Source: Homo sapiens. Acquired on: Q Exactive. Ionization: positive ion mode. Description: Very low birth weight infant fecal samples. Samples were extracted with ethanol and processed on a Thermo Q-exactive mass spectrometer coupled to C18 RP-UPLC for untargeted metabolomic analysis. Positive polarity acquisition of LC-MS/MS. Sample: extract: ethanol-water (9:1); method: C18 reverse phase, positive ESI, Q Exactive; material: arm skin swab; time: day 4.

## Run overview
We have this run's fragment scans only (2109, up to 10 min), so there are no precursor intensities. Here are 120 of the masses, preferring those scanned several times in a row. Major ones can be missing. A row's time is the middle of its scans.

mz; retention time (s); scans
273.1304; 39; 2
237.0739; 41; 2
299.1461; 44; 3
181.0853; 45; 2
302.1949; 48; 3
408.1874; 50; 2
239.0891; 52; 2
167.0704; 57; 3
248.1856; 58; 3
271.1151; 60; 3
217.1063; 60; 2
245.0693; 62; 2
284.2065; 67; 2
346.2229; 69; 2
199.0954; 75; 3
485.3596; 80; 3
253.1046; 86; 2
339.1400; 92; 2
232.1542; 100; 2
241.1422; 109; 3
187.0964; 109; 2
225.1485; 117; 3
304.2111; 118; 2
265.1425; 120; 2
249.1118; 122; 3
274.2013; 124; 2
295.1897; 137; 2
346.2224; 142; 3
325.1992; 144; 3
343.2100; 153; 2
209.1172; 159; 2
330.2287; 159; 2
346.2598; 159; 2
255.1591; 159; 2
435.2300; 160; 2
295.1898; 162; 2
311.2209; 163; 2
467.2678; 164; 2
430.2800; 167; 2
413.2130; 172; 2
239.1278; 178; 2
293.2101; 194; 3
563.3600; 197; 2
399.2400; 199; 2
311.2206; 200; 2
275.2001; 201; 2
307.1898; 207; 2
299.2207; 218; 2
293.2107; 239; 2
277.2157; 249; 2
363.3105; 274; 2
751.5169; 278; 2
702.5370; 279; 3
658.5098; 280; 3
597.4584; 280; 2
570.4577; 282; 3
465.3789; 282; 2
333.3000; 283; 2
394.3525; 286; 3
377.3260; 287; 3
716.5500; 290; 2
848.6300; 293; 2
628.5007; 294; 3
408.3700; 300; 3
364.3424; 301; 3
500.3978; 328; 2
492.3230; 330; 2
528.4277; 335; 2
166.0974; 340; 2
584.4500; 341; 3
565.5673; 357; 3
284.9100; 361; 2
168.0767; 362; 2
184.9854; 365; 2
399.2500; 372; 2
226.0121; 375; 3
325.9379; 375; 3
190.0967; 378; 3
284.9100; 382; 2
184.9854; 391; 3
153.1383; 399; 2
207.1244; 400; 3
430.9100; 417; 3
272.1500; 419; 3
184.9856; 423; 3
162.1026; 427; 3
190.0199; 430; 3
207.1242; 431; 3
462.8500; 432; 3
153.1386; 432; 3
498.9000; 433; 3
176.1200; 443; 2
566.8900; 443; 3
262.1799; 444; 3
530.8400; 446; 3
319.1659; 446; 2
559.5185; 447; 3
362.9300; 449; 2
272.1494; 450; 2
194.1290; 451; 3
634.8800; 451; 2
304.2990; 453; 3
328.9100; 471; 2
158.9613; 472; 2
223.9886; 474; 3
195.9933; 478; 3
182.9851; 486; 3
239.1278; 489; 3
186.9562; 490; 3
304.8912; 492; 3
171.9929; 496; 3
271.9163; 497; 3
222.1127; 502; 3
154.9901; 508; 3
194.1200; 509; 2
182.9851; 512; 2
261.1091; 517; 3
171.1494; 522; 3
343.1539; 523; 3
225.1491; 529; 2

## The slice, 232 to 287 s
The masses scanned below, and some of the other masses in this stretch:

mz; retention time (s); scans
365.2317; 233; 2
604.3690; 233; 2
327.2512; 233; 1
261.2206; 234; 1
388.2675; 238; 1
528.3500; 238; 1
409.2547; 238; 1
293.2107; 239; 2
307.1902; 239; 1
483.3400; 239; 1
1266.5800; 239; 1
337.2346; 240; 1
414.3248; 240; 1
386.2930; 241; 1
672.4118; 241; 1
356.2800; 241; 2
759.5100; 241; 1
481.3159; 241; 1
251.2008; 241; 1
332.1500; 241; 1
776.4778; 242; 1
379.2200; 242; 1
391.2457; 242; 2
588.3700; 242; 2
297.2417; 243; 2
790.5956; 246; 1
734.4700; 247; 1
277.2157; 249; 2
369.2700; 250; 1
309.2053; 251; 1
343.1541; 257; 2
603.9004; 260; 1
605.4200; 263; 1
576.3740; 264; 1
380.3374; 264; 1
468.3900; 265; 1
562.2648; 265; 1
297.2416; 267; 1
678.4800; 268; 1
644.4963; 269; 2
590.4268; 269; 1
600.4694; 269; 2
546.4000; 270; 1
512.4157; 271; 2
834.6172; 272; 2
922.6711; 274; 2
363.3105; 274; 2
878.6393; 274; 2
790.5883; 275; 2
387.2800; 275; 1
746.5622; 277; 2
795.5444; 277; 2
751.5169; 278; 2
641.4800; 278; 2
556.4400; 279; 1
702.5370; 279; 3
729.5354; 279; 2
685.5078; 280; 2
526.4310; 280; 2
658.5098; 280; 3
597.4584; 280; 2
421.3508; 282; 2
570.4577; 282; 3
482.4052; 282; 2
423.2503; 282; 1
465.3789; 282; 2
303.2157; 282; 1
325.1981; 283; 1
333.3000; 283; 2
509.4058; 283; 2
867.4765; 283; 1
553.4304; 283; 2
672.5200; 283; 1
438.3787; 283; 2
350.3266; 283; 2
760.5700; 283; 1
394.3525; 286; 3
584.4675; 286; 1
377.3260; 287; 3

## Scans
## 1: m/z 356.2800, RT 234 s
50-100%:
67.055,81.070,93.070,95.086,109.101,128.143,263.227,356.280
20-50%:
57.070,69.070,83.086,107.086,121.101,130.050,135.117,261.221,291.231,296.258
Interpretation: Ion formula probably C20H38NO4+.
Peak assignments:
  m/z 57.070 C4H9+
  m/z 67.055 C5H7+
  m/z 69.070 C5H9+
  m/z 81.070 C6H9+
  m/z 83.086 C6H11+
  m/z 93.070 C7H9+
  m/z 95.086 C7H11+
  m/z 107.086 C8H11+
  m/z 109.101 C8H13+
  m/z 128.143 C8H18N+
  m/z 130.050 C5H8NO3+
  m/z 135.117 C10H15+
  m/z 261.221 C18H29O+
  m/z 291.231 C19H31O2+
  m/z 296.258 C18H34NO2+
  m/z 356.280 C20H38NO4+ (precursor)

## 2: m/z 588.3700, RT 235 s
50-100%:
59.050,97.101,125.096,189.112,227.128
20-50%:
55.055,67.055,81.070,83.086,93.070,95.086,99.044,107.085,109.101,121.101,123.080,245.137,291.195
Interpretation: C30H54NO10+; most likely C30H50O10 as [M+NH4]+. No structure assigned.
Peak assignments:
  m/z 55.055 C4H7+
  m/z 59.050 C3H7O+
  m/z 67.055 C5H7+
  m/z 81.070 C6H9+
  m/z 83.086 C6H11+
  m/z 93.070 C7H9+
  m/z 95.086 C7H11+
  m/z 97.101 C7H13+
  m/z 99.044 C5H7O2+
  m/z 107.085 C8H11+
  m/z 109.101 C8H13+
  m/z 189.112 C9H17O4+
  m/z 227.128 C12H19O4+
  m/z 245.137 C12H21O5+
  m/z 291.195 C18H27O3+

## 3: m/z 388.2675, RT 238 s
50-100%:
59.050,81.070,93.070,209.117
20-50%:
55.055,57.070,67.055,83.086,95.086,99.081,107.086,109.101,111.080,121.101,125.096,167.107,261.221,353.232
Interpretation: C20H38NO6+; most likely C20H34O6 as [M+NH4]+. No structure assigned.
Peak assignments:
  m/z 55.055 C4H7+
  m/z 57.070 C4H9+
  m/z 59.050 C3H7O+
  m/z 67.055 C5H7+
  m/z 81.070 C6H9+
  m/z 83.086 C6H11+
  m/z 93.070 C7H9+
  m/z 95.086 C7H11+
  m/z 99.081 C6H11O+
  m/z 107.086 C8H11+
  m/z 109.101 C8H13+
  m/z 111.080 C7H11O+
  m/z 167.107 C10H15O2+
  m/z 209.117 C12H17O3+
  m/z 261.221 C18H29O+
  m/z 353.232 C20H33O5+
Structure candidates for C20H34O6 [M+NH4]+, most likely first:
  C=C1CC(C)C(O)C(C)C(O)C(C)C(=O)OC(C)C(C)C(O)C(C)C1=O (11%)
  CCC1OC(=O)C(C)C(=O)C(C)C(O)C(C)CCC(=O)C(C)C(O)C1C (7%)
  not listed (82%)

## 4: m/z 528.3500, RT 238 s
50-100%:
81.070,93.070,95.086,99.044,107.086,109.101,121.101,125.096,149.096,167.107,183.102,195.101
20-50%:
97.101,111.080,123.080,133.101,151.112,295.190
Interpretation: C28H50NO8+; most likely C28H46O8 as [M+NH4]+. No structure assigned.
Peak assignments:
  m/z 81.070 C6H9+
  m/z 93.070 C7H9+
  m/z 95.086 C7H11+
  m/z 97.101 C7H13+
  m/z 99.044 C5H7O2+
  m/z 107.086 C8H11+
  m/z 109.101 C8H13+
  m/z 111.080 C7H11O+
  m/z 133.101 C10H13+
  m/z 149.096 C10H13O+
  m/z 151.112 C10H15O+
  m/z 167.107 C10H15O2+
  m/z 183.102 C10H15O3+
  m/z 195.101 C11H15O3+
  m/z 295.190 C17H27O4+

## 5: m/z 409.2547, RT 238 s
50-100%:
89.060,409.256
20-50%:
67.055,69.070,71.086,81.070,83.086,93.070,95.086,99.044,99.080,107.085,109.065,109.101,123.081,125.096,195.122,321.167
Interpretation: Ion formula probably C21H38NaO6+. This ion alone may not settle the call.
Peak assignments:
  m/z 67.055 C5H7+
  m/z 69.070 C5H9+
  m/z 71.086 C5H11+
  m/z 81.070 C6H9+
  m/z 83.086 C6H11+
  m/z 93.070 C7H9+
  m/z 95.086 C7H11+
  m/z 99.044 C5H7O2+
  m/z 99.080 C6H11O+
  m/z 107.085 C8H11+
  m/z 109.065 C7H9O+
  m/z 109.101 C8H13+
  m/z 195.122 C8H19O5+
  m/z 321.167 C16H26NaO5+
  m/z 409.256 C21H38NaO6+ (precursor)

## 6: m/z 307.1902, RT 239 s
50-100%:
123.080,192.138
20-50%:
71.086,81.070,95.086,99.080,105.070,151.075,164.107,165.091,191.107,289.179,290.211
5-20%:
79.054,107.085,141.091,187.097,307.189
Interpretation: The ion is C18H27O4+. This scan alone may not settle the call.
Peak assignments:
  m/z 71.086 C5H11+
  m/z 79.054 C6H7+
  m/z 81.070 C6H9+
  m/z 95.086 C7H11+
  m/z 99.080 C6H11O+
  m/z 105.070 C8H9+
  m/z 107.085 C8H11+
  m/z 141.091 C8H13O2+
  m/z 151.075 C9H11O2+
  m/z 165.091 C10H13O2+
  m/z 187.097 C9H15O4+
  m/z 191.107 C12H15O2+
  m/z 289.179 C18H25O3+
  m/z 307.189 C18H27O4+ (precursor)

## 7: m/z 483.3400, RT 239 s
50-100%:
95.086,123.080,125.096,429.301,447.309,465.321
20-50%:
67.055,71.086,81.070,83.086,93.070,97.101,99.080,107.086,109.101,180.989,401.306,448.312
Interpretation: By mass alone: 109.101 C8H13+, 107.086 C8H11+, 97.101 C7H13+, 95.086 C7H11+, 93.070 C7H9+, 83.086 C6H11+, 81.070 C6H9+, 71.086 C5H11+, 67.055 C5H7+.

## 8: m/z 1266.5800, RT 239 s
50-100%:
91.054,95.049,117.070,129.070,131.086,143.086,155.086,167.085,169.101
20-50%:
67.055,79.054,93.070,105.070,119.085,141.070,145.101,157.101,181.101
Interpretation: By mass alone: 169.101 C13H13+, 157.101 C12H13+, 155.086 C12H11+, 145.101 C11H13+, 143.086 C11H11+, 141.070 C11H9+, 131.086 C10H11+, 129.070 C10H9+, 119.085 C9H11+, 117.070 C9H9+, 105.070 C8H9+, 93.070 C7H9+, 91.054 C7H7+, 79.054 C6H7+, 67.055 C5H7+. Often a marker: 91.054 (benzyl or tropylium); isomers are possible.

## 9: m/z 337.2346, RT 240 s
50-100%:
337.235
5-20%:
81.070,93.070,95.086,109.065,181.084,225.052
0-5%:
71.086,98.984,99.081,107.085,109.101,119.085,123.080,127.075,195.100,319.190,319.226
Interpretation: Ion formula probably C20H33O4+. This scan alone may not settle the call.
Peak assignments:
  m/z 71.086 C5H11+
  m/z 81.070 C6H9+
  m/z 93.070 C7H9+
  m/z 95.086 C7H11+
  m/z 99.081 C6H11O+
  m/z 107.085 C8H11+
  m/z 109.065 C7H9O+
  m/z 109.101 C8H13+
  m/z 119.085 C9H11+
  m/z 127.075 C7H11O2+
  m/z 319.226 C20H31O3+
  m/z 337.235 C20H33O4+ (precursor)

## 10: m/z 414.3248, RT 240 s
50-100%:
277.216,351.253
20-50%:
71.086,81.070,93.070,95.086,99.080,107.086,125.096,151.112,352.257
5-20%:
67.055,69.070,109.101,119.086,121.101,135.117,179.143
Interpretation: By mass alone: 135.117 C10H15+, 119.086 C9H11+, 109.101 C8H13+, 107.086 C8H11+, 95.086 C7H11+, 93.070 C7H9+, 81.070 C6H9+, 71.086 C5H11+, 69.070 C5H9+, 67.055 C5H7+.

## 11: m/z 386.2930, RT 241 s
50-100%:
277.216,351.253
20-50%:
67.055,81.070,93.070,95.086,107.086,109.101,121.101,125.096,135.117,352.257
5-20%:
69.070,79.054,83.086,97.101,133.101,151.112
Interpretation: By mass alone: 135.117 C10H15+, 133.101 C10H13+, 109.101 C8H13+, 107.086 C8H11+, 97.101 C7H13+, 95.086 C7H11+, 93.070 C7H9+, 83.086 C6H11+, 81.070 C6H9+, 79.054 C6H7+, 69.070 C5H9+, 67.055 C5H7+.

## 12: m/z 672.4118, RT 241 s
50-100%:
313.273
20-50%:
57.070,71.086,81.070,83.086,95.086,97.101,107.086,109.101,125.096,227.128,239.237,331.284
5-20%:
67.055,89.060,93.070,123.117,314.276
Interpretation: C31H62NO14+; most likely C31H58O14 as [M+NH4]+. No structure assigned. Likely class: Glycerolipids.
Peak assignments:
  m/z 57.070 C4H9+
  m/z 67.055 C5H7+
  m/z 71.086 C5H11+
  m/z 81.070 C6H9+
  m/z 83.086 C6H11+
  m/z 89.060 C4H9O2+
  m/z 93.070 C7H9+
  m/z 95.086 C7H11+
  m/z 97.101 C7H13+
  m/z 107.086 C8H11+
  m/z 109.101 C8H13+
  m/z 123.117 C9H15+
  m/z 227.128 C12H19O4+
  m/z 239.237 C16H31O+
  m/z 313.273 C19H37O3+
  m/z 331.284 C19H39O4+

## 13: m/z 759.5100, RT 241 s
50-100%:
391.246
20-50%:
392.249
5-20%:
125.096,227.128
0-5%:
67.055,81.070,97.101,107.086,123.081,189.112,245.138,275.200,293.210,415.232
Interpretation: Ranked ion formulas (unconfirmed): C37H75O15+, score 0.20.

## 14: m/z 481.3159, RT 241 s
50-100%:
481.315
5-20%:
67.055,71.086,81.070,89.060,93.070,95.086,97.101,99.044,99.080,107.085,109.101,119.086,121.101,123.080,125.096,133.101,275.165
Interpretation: The ion is C27H45O7+. This scan alone may not settle the call.
Peak assignments:
  m/z 67.055 C5H7+
  m/z 71.086 C5H11+
  m/z 81.070 C6H9+
  m/z 93.070 C7H9+
  m/z 95.086 C7H11+
  m/z 97.101 C7H13+
  m/z 99.044 C5H7O2+
  m/z 99.080 C6H11O+
  m/z 107.085 C8H11+
  m/z 109.101 C8H13+
  m/z 119.086 C9H11+
  m/z 133.101 C10H13+
  m/z 275.165 C17H23O3+
  m/z 481.315 C27H45O7+ (precursor)

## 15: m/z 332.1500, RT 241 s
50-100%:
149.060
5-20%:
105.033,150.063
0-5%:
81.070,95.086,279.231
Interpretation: [M+NH4]+ of C18H18O5; best candidate, uncertain: Diethylene glycol dibenzoate, O=C(OCCOCCOC(=O)c1ccccc1)c1ccccc1.
Peak assignments:
  m/z 105.033 C7H5O+
  m/z 149.060 C9H9O2+
Structure candidates for C18H18O5 [M+NH4]+, most likely first:
  Diethylene glycol dibenzoate, O=C(OCCOCCOC(=O)c1ccccc1)c1ccccc1 (69%)
  not listed (31%)

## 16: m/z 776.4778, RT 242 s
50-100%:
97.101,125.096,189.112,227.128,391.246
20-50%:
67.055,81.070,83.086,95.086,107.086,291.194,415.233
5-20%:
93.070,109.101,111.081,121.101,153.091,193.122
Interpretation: C39H70NO14+; most likely C39H66O14 as [M+NH4]+. No structure assigned.
Peak assignments:
  m/z 67.055 C5H7+
  m/z 81.070 C6H9+
  m/z 83.086 C6H11+
  m/z 93.070 C7H9+
  m/z 95.086 C7H11+
  m/z 97.101 C7H13+
  m/z 107.086 C8H11+
  m/z 109.101 C8H13+
  m/z 111.081 C7H11O+
  m/z 153.091 C9H13O2+
  m/z 189.112 C9H17O4+
  m/z 193.122 C12H17O2+
  m/z 227.128 C12H19O4+
  m/z 291.194 C18H27O3+
  m/z 391.246 C23H35O5+
  m/z 415.233 C21H35O8+

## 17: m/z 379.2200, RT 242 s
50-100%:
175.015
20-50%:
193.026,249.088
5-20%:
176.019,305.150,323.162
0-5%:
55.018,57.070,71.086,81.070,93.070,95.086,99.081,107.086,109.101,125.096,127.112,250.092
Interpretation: Not annotated.

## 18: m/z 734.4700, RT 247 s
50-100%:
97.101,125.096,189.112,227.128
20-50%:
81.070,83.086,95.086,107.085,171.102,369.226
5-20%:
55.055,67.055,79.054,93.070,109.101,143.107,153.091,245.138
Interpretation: Ion formula probably C34H72NO13S+. This ion alone may not settle the call.
Peak assignments:
  m/z 55.055 C4H7+
  m/z 67.055 C5H7+
  m/z 79.054 C6H7+
  m/z 81.070 C6H9+
  m/z 83.086 C6H11+
  m/z 93.070 C7H9+
  m/z 95.086 C7H11+
  m/z 97.101 C7H13+
  m/z 107.085 C8H11+
  m/z 109.101 C8H13+
  m/z 143.107 C8H15O2+
  m/z 153.091 C9H13O2+
  m/z 171.102 C9H15O3+
  m/z 189.112 C9H17O4+
  m/z 227.128 C12H19O4+
  m/z 245.138 C12H21O5+

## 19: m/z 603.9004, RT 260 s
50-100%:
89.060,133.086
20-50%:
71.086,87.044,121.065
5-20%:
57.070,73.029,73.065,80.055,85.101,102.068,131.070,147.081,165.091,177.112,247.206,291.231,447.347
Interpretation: By mass alone: 89.060 C4H9O2+, 87.044 C4H7O2+, 85.101 C6H13+, 73.029 C3H5O2+, 71.086 C5H11+, 57.070 C4H9+. Often a marker: 89.060 (polyethylene glycol unit); isomers are possible.

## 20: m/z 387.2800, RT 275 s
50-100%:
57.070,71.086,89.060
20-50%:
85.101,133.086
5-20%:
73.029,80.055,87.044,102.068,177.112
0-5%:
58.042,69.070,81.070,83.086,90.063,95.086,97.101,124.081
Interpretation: By mass alone: 89.060 C4H9O2+, 87.044 C4H7O2+, 85.101 C6H13+, 73.029 C3H5O2+, 71.086 C5H11+, 57.070 C4H9+. Often a marker: 89.060 (polyethylene glycol unit); isomers are possible.

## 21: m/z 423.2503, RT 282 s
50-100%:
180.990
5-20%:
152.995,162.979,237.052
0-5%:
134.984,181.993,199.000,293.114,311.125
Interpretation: [M+H]+ of C20H39O7P; best candidate, uncertain: dibutyl 2-dibutoxyphosphorylbutanedioate, CCCCOC(=O)CC(C(=O)OCCCC)P(=O)(OCCCC)OCCCC.
Peak assignments:
  m/z 152.995 C3H6O5P+
  m/z 162.979 C4H4O5P+
  m/z 180.990 C4H6O6P+
  m/z 237.052 C8H14O6P+
Structure candidates for C20H39O7P [M+H]+, most likely first:
  dibutyl 2-dibutoxyphosphorylbutanedioate, CCCCOC(=O)CC(C(=O)OCCCC)P(=O)(OCCCC)OCCCC (63%)
  not listed (37%)

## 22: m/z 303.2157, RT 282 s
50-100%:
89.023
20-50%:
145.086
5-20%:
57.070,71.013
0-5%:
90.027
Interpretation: [M+H]+ of C16H30O5; best candidate, uncertain: dibutyl 2-butoxybutanedioate, CCCCOC(=O)CC(OCCCC)C(=O)OCCCC.
Peak assignments:
  m/z 57.070 C4H9+
  m/z 71.013 C3H3O2+
  m/z 89.023 C3H5O3+
  m/z 145.086 C7H13O3+
Structure candidates for C16H30O5 [M+H]+, most likely first:
  dibutyl 2-butoxybutanedioate, CCCCOC(=O)CC(OCCCC)C(=O)OCCCC (60%)
  bis(2-methylpropyl) 2-(2-methylpropoxy)butanedioate, CC(C)COC(=O)CC(OCC(C)C)C(=O)OCC(C)C (9%)
  not listed (31%)

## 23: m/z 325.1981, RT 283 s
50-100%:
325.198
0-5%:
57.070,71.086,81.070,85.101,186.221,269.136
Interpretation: Elutes with scan 22, and together they fit one molecule, C16H30O5, as [M+H]+ there and [M+Na]+ here. That would make the ion C16H30NaO5+.
Peak assignments:
  m/z 57.070 C4H9+
  m/z 71.086 C5H11+
  m/z 81.070 C6H9+
  m/z 85.101 C6H13+
  m/z 269.136 C12H22NaO5+
  m/z 325.198 C16H30NaO5+ (precursor)

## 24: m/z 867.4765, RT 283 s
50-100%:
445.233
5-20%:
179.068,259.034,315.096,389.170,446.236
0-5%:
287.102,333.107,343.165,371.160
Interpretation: Comes out with scan 21, and together they fit one molecule, C20H39O7P, as [M+H]+ there and [2M+Na]+ here. So this ion is probably C40H78NaO14P2+.
Peak assignments:
  m/z 179.068 C8H12NaO3+
  m/z 259.034 C8H13NaO6P+
  m/z 315.096 C12H21NaO6P+

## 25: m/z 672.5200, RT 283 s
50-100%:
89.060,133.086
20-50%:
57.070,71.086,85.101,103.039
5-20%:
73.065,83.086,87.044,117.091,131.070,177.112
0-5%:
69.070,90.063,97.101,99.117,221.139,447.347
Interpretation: C34H74NO11+; most likely C34H70O11 as [M+NH4]+. No structure assigned. This scan alone may not settle the call.
Peak assignments:
  m/z 57.070 C4H9+
  m/z 69.070 C5H9+
  m/z 71.086 C5H11+
  m/z 73.065 C4H9O+
  m/z 83.086 C6H11+
  m/z 85.101 C6H13+
  m/z 87.044 C4H7O2+
  m/z 89.060 C4H9O2+
  m/z 99.117 C7H15+
  m/z 103.039 C4H7O3+
  m/z 117.091 C6H13O2+
  m/z 131.070 C6H11O3+
  m/z 133.086 C6H13O3+
  m/z 177.112 C8H17O4+
Structure candidates for C34H70O11 [M+NH4]+, most likely first:
  CCCCOC(C)COC(C)COC(C)COC(C)COC(C)COC(C)COC(C)COC(C)COC(C)COC(C)CO (15%)
  CCCCOCC(C)OCC(C)OCC(C)OCC(C)OCC(C)OCC(C)OCC(C)OCC(C)OCC(C)OCC(C)O (in silico) (13%)
  not listed (72%)

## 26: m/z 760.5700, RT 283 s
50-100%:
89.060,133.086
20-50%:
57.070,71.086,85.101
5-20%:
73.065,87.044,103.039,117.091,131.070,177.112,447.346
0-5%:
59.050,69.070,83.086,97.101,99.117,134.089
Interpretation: C38H82NO13+; most likely C38H78O13 as [M+NH4]+. No structure assigned.
Peak assignments:
  m/z 57.070 C4H9+
  m/z 69.070 C5H9+
  m/z 71.086 C5H11+
  m/z 73.065 C4H9O+
  m/z 83.086 C6H11+
  m/z 85.101 C6H13+
  m/z 87.044 C4H7O2+
  m/z 89.060 C4H9O2+
  m/z 103.039 C4H7O3+
  m/z 117.091 C6H13O2+
  m/z 131.070 C6H11O3+
  m/z 133.086 C6H13O3+
  m/z 177.112 C8H17O4+

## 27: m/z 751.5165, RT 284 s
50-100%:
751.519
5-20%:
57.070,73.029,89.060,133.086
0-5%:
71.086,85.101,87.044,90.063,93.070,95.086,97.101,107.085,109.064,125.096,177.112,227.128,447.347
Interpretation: Ion formula probably C37H76NaO13+. This ion alone may not settle the call.
Peak assignments:
  m/z 57.070 C4H9+
  m/z 71.086 C5H11+
  m/z 73.029 C3H5O2+
  m/z 85.101 C6H13+
  m/z 87.044 C4H7O2+
  m/z 89.060 C4H9O2+
  m/z 93.070 C7H9+
  m/z 95.086 C7H11+
  m/z 97.101 C7H13+
  m/z 107.085 C8H11+
  m/z 109.064 C7H9O+
  m/z 133.086 C6H13O3+
  m/z 177.112 C8H17O4+
  m/z 227.128 C12H19O4+
  m/z 751.519 C37H76NaO13+ (precursor)

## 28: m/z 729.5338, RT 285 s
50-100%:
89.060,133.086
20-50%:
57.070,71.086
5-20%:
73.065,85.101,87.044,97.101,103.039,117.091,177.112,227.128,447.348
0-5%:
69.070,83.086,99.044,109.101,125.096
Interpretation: Ion formula probably C37H77O13+. This ion alone may not settle the call.
Peak assignments:
  m/z 57.070 C4H9+
  m/z 69.070 C5H9+
  m/z 71.086 C5H11+
  m/z 73.065 C4H9O+
  m/z 83.086 C6H11+
  m/z 85.101 C6H13+
  m/z 87.044 C4H7O2+
  m/z 89.060 C4H9O2+
  m/z 97.101 C7H13+
  m/z 99.044 C5H7O2+
  m/z 103.039 C4H7O3+
  m/z 109.101 C8H13+
  m/z 117.091 C6H13O2+
  m/z 133.086 C6H13O3+
  m/z 177.112 C8H17O4+
  m/z 227.128 C12H19O4+

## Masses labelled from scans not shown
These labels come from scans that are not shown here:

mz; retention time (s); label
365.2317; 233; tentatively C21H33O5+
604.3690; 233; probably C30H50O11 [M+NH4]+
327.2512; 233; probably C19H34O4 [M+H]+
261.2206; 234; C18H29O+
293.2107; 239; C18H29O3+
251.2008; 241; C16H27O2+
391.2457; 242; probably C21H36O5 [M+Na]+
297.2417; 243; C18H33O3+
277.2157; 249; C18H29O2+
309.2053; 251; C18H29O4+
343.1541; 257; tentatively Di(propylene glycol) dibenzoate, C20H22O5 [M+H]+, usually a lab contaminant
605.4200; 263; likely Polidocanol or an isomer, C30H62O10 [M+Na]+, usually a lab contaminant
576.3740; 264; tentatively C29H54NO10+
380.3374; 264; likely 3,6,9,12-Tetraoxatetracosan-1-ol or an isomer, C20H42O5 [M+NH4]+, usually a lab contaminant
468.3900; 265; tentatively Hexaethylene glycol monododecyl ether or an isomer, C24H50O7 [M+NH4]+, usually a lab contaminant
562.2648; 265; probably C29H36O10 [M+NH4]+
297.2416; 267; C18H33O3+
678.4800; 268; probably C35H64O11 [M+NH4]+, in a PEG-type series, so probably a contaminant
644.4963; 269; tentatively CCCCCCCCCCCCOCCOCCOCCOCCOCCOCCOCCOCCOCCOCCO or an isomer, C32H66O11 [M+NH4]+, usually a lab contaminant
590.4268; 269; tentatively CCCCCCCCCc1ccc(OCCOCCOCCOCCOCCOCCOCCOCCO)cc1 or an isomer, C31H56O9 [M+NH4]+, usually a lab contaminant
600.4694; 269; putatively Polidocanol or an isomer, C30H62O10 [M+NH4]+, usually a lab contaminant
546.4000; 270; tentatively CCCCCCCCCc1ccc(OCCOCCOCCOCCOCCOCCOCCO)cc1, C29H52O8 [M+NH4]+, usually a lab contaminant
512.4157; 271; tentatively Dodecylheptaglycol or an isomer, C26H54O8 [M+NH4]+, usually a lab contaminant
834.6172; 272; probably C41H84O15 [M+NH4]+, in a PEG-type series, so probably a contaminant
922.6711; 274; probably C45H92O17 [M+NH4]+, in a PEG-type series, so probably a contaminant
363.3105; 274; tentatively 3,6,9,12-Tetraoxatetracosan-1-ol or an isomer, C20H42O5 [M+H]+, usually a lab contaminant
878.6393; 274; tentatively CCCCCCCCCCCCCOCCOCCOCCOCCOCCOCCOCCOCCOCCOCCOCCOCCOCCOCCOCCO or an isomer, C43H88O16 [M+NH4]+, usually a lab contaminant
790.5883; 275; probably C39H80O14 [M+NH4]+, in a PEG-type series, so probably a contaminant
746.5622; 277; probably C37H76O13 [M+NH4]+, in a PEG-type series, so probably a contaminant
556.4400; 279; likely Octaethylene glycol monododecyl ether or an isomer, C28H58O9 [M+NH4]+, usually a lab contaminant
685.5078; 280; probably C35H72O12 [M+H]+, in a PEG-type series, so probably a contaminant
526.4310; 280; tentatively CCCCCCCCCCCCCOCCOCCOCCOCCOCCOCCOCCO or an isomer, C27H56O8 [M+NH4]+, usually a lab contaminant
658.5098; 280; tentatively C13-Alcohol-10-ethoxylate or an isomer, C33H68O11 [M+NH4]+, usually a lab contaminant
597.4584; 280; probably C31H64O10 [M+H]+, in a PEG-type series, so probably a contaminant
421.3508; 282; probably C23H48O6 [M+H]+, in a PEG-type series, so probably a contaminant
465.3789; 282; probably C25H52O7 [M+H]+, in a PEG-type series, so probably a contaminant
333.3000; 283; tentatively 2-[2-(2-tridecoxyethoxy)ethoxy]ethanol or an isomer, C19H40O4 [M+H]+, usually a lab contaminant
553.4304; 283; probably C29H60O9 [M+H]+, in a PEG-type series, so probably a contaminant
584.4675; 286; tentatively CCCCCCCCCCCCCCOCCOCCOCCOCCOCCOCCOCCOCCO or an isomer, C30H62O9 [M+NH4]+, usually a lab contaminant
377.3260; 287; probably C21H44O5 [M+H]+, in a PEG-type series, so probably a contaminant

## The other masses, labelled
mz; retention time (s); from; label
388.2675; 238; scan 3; probably C20H34O6 [M+NH4]+
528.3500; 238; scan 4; probably C28H46O8 [M+NH4]+
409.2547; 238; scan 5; tentatively C21H38NaO6+
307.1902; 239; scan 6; probably C18H27O4+
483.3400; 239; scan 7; unknown
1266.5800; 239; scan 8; unknown
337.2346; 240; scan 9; tentatively C20H33O4+
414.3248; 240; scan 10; unknown
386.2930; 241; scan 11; unknown
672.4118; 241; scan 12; probably C31H58O14 [M+NH4]+
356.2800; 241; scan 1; tentatively C20H38NO4+
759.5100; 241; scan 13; unknown
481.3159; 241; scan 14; probably C27H45O7+
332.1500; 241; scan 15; tentatively Diethylene glycol dibenzoate, C18H18O5 [M+NH4]+, usually a lab contaminant
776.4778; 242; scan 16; probably C39H66O14 [M+NH4]+
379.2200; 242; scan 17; unknown
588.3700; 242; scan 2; probably C30H50O10 [M+NH4]+
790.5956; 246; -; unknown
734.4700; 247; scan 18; tentatively C34H72NO13S+
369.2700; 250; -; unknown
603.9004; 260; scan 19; unknown
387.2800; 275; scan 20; unknown
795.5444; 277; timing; probably [M+Na]+ of the molecule that gives 790.5883 (C39H80O14), in a PEG-type series, so probably a contaminant
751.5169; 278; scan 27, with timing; probably [M+Na]+ of the molecule that gives 746.5622 (C37H76O13), in a PEG-type series, so probably a contaminant
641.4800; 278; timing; probably [M+H]+ of the molecule that gives 658.5098 (tentatively C13-Alcohol-10-ethoxylate or an isomer), usually a lab contaminant
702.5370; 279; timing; probably [M+NH4]+ of the molecule that gives 685.5078 (C35H72O12), in a PEG-type series, so probably a contaminant
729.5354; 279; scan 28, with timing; probably [M+H]+ of the molecule that gives 746.5622 (C37H76O13), in a PEG-type series, so probably a contaminant
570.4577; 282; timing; probably [M+NH4]+ of the molecule that gives 553.4304 (C29H60O9), in a PEG-type series, so probably a contaminant
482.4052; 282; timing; probably [M+NH4]+ of the molecule that gives 465.3789 (C25H52O7), in a PEG-type series, so probably a contaminant
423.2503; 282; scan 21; tentatively dibutyl 2-dibutoxyphosphorylbutanedioate, C20H39O7P [M+H]+, usually a lab contaminant
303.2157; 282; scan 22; tentatively dibutyl 2-butoxybutanedioate, C16H30O5 [M+H]+, usually a lab contaminant
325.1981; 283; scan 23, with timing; probably [M+Na]+ of the molecule that gives 303.2157 (tentatively dibutyl 2-butoxybutanedioate), usually a lab contaminant
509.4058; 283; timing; probably [M+H]+ of the molecule that gives 526.4310 (tentatively CCCCCCCCCCCCCOCCOCCOCCOCCOCCOCCOCCO or an isomer), usually a lab contaminant
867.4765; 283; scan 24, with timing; probably [2M+Na]+ of the molecule that gives 423.2503 (tentatively dibutyl 2-dibutoxyphosphorylbutanedioate), usually a lab contaminant
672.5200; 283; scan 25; probably C34H70O11 [M+NH4]+, in a PEG-type series, so probably a contaminant
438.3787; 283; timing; probably [M+NH4]+ of the molecule that gives 421.3508 (C23H48O6), in a PEG-type series, so probably a contaminant
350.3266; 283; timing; probably [M+NH4]+ of the molecule that gives 333.3000 (tentatively 2-[2-(2-tridecoxyethoxy)ethoxy]ethanol or an isomer), usually a lab contaminant
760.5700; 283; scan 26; probably C38H78O13 [M+NH4]+, in a PEG-type series, so probably a contaminant
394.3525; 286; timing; probably [M+NH4]+ of the molecule that gives 377.3260 (C21H44O5), in a PEG-type series, so probably a contaminant

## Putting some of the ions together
- At 275 s, 2 masses probably come from one molecule, C39H80O14, in a PEG-type series, so probably a contaminant: 790.5883 [M+NH4]+ and 795.5444 [M+Na]+.
- At 277 s, 3 masses probably come from one molecule, C37H76O13, in a PEG-type series, so probably a contaminant: 746.5622 [M+NH4]+, 729.5354 [M+H]+ and 751.5169 [M+Na]+.
- At 280 s, 2 masses probably come from one molecule, C35H72O12, in a PEG-type series, so probably a contaminant: 685.5078 [M+H]+ and 702.5370 [M+NH4]+.
- At 280 s, 2 masses probably come from one molecule, tentatively CCCCCCCCCCCCCOCCOCCOCCOCCOCCOCCOCCO or an isomer (C27H56O8), usually a lab contaminant: 526.4310 [M+NH4]+ and 509.4058 [M+H]+.
- At 280 s, 2 masses probably come from one molecule, tentatively C13-Alcohol-10-ethoxylate or an isomer (C33H68O11), usually a lab contaminant: 658.5098 [M+NH4]+ and 641.4800 [M+H]+.
- At 282 s, 2 masses probably come from one molecule, C23H48O6, in a PEG-type series, so probably a contaminant: 421.3508 [M+H]+ and 438.3787 [M+NH4]+.
- At 282 s, 2 masses probably come from one molecule, tentatively dibutyl 2-dibutoxyphosphorylbutanedioate (C20H39O7P), usually a lab contaminant: 423.2503 [M+H]+ and 867.4765 [2M+Na]+.
- At 282 s, 2 masses probably come from one molecule, C25H52O7, in a PEG-type series, so probably a contaminant: 465.3789 [M+H]+ and 482.4052 [M+NH4]+.
- At 282 s, 2 masses probably come from one molecule, tentatively dibutyl 2-butoxybutanedioate (C16H30O5), usually a lab contaminant: 303.2157 [M+H]+ and 325.1981 [M+Na]+.
- At 283 s, 2 masses probably come from one molecule, tentatively 2-[2-(2-tridecoxyethoxy)ethoxy]ethanol or an isomer (C19H40O4), usually a lab contaminant: 333.3000 [M+H]+ and 350.3266 [M+NH4]+.
- At 283 s, 2 masses probably come from one molecule, C29H60O9, in a PEG-type series, so probably a contaminant: 553.4304 [M+H]+ and 570.4577 [M+NH4]+.
- At 287 s, 2 masses probably come from one molecule, C21H44O5, in a PEG-type series, so probably a contaminant: 377.3260 [M+H]+ and 394.3525 [M+NH4]+.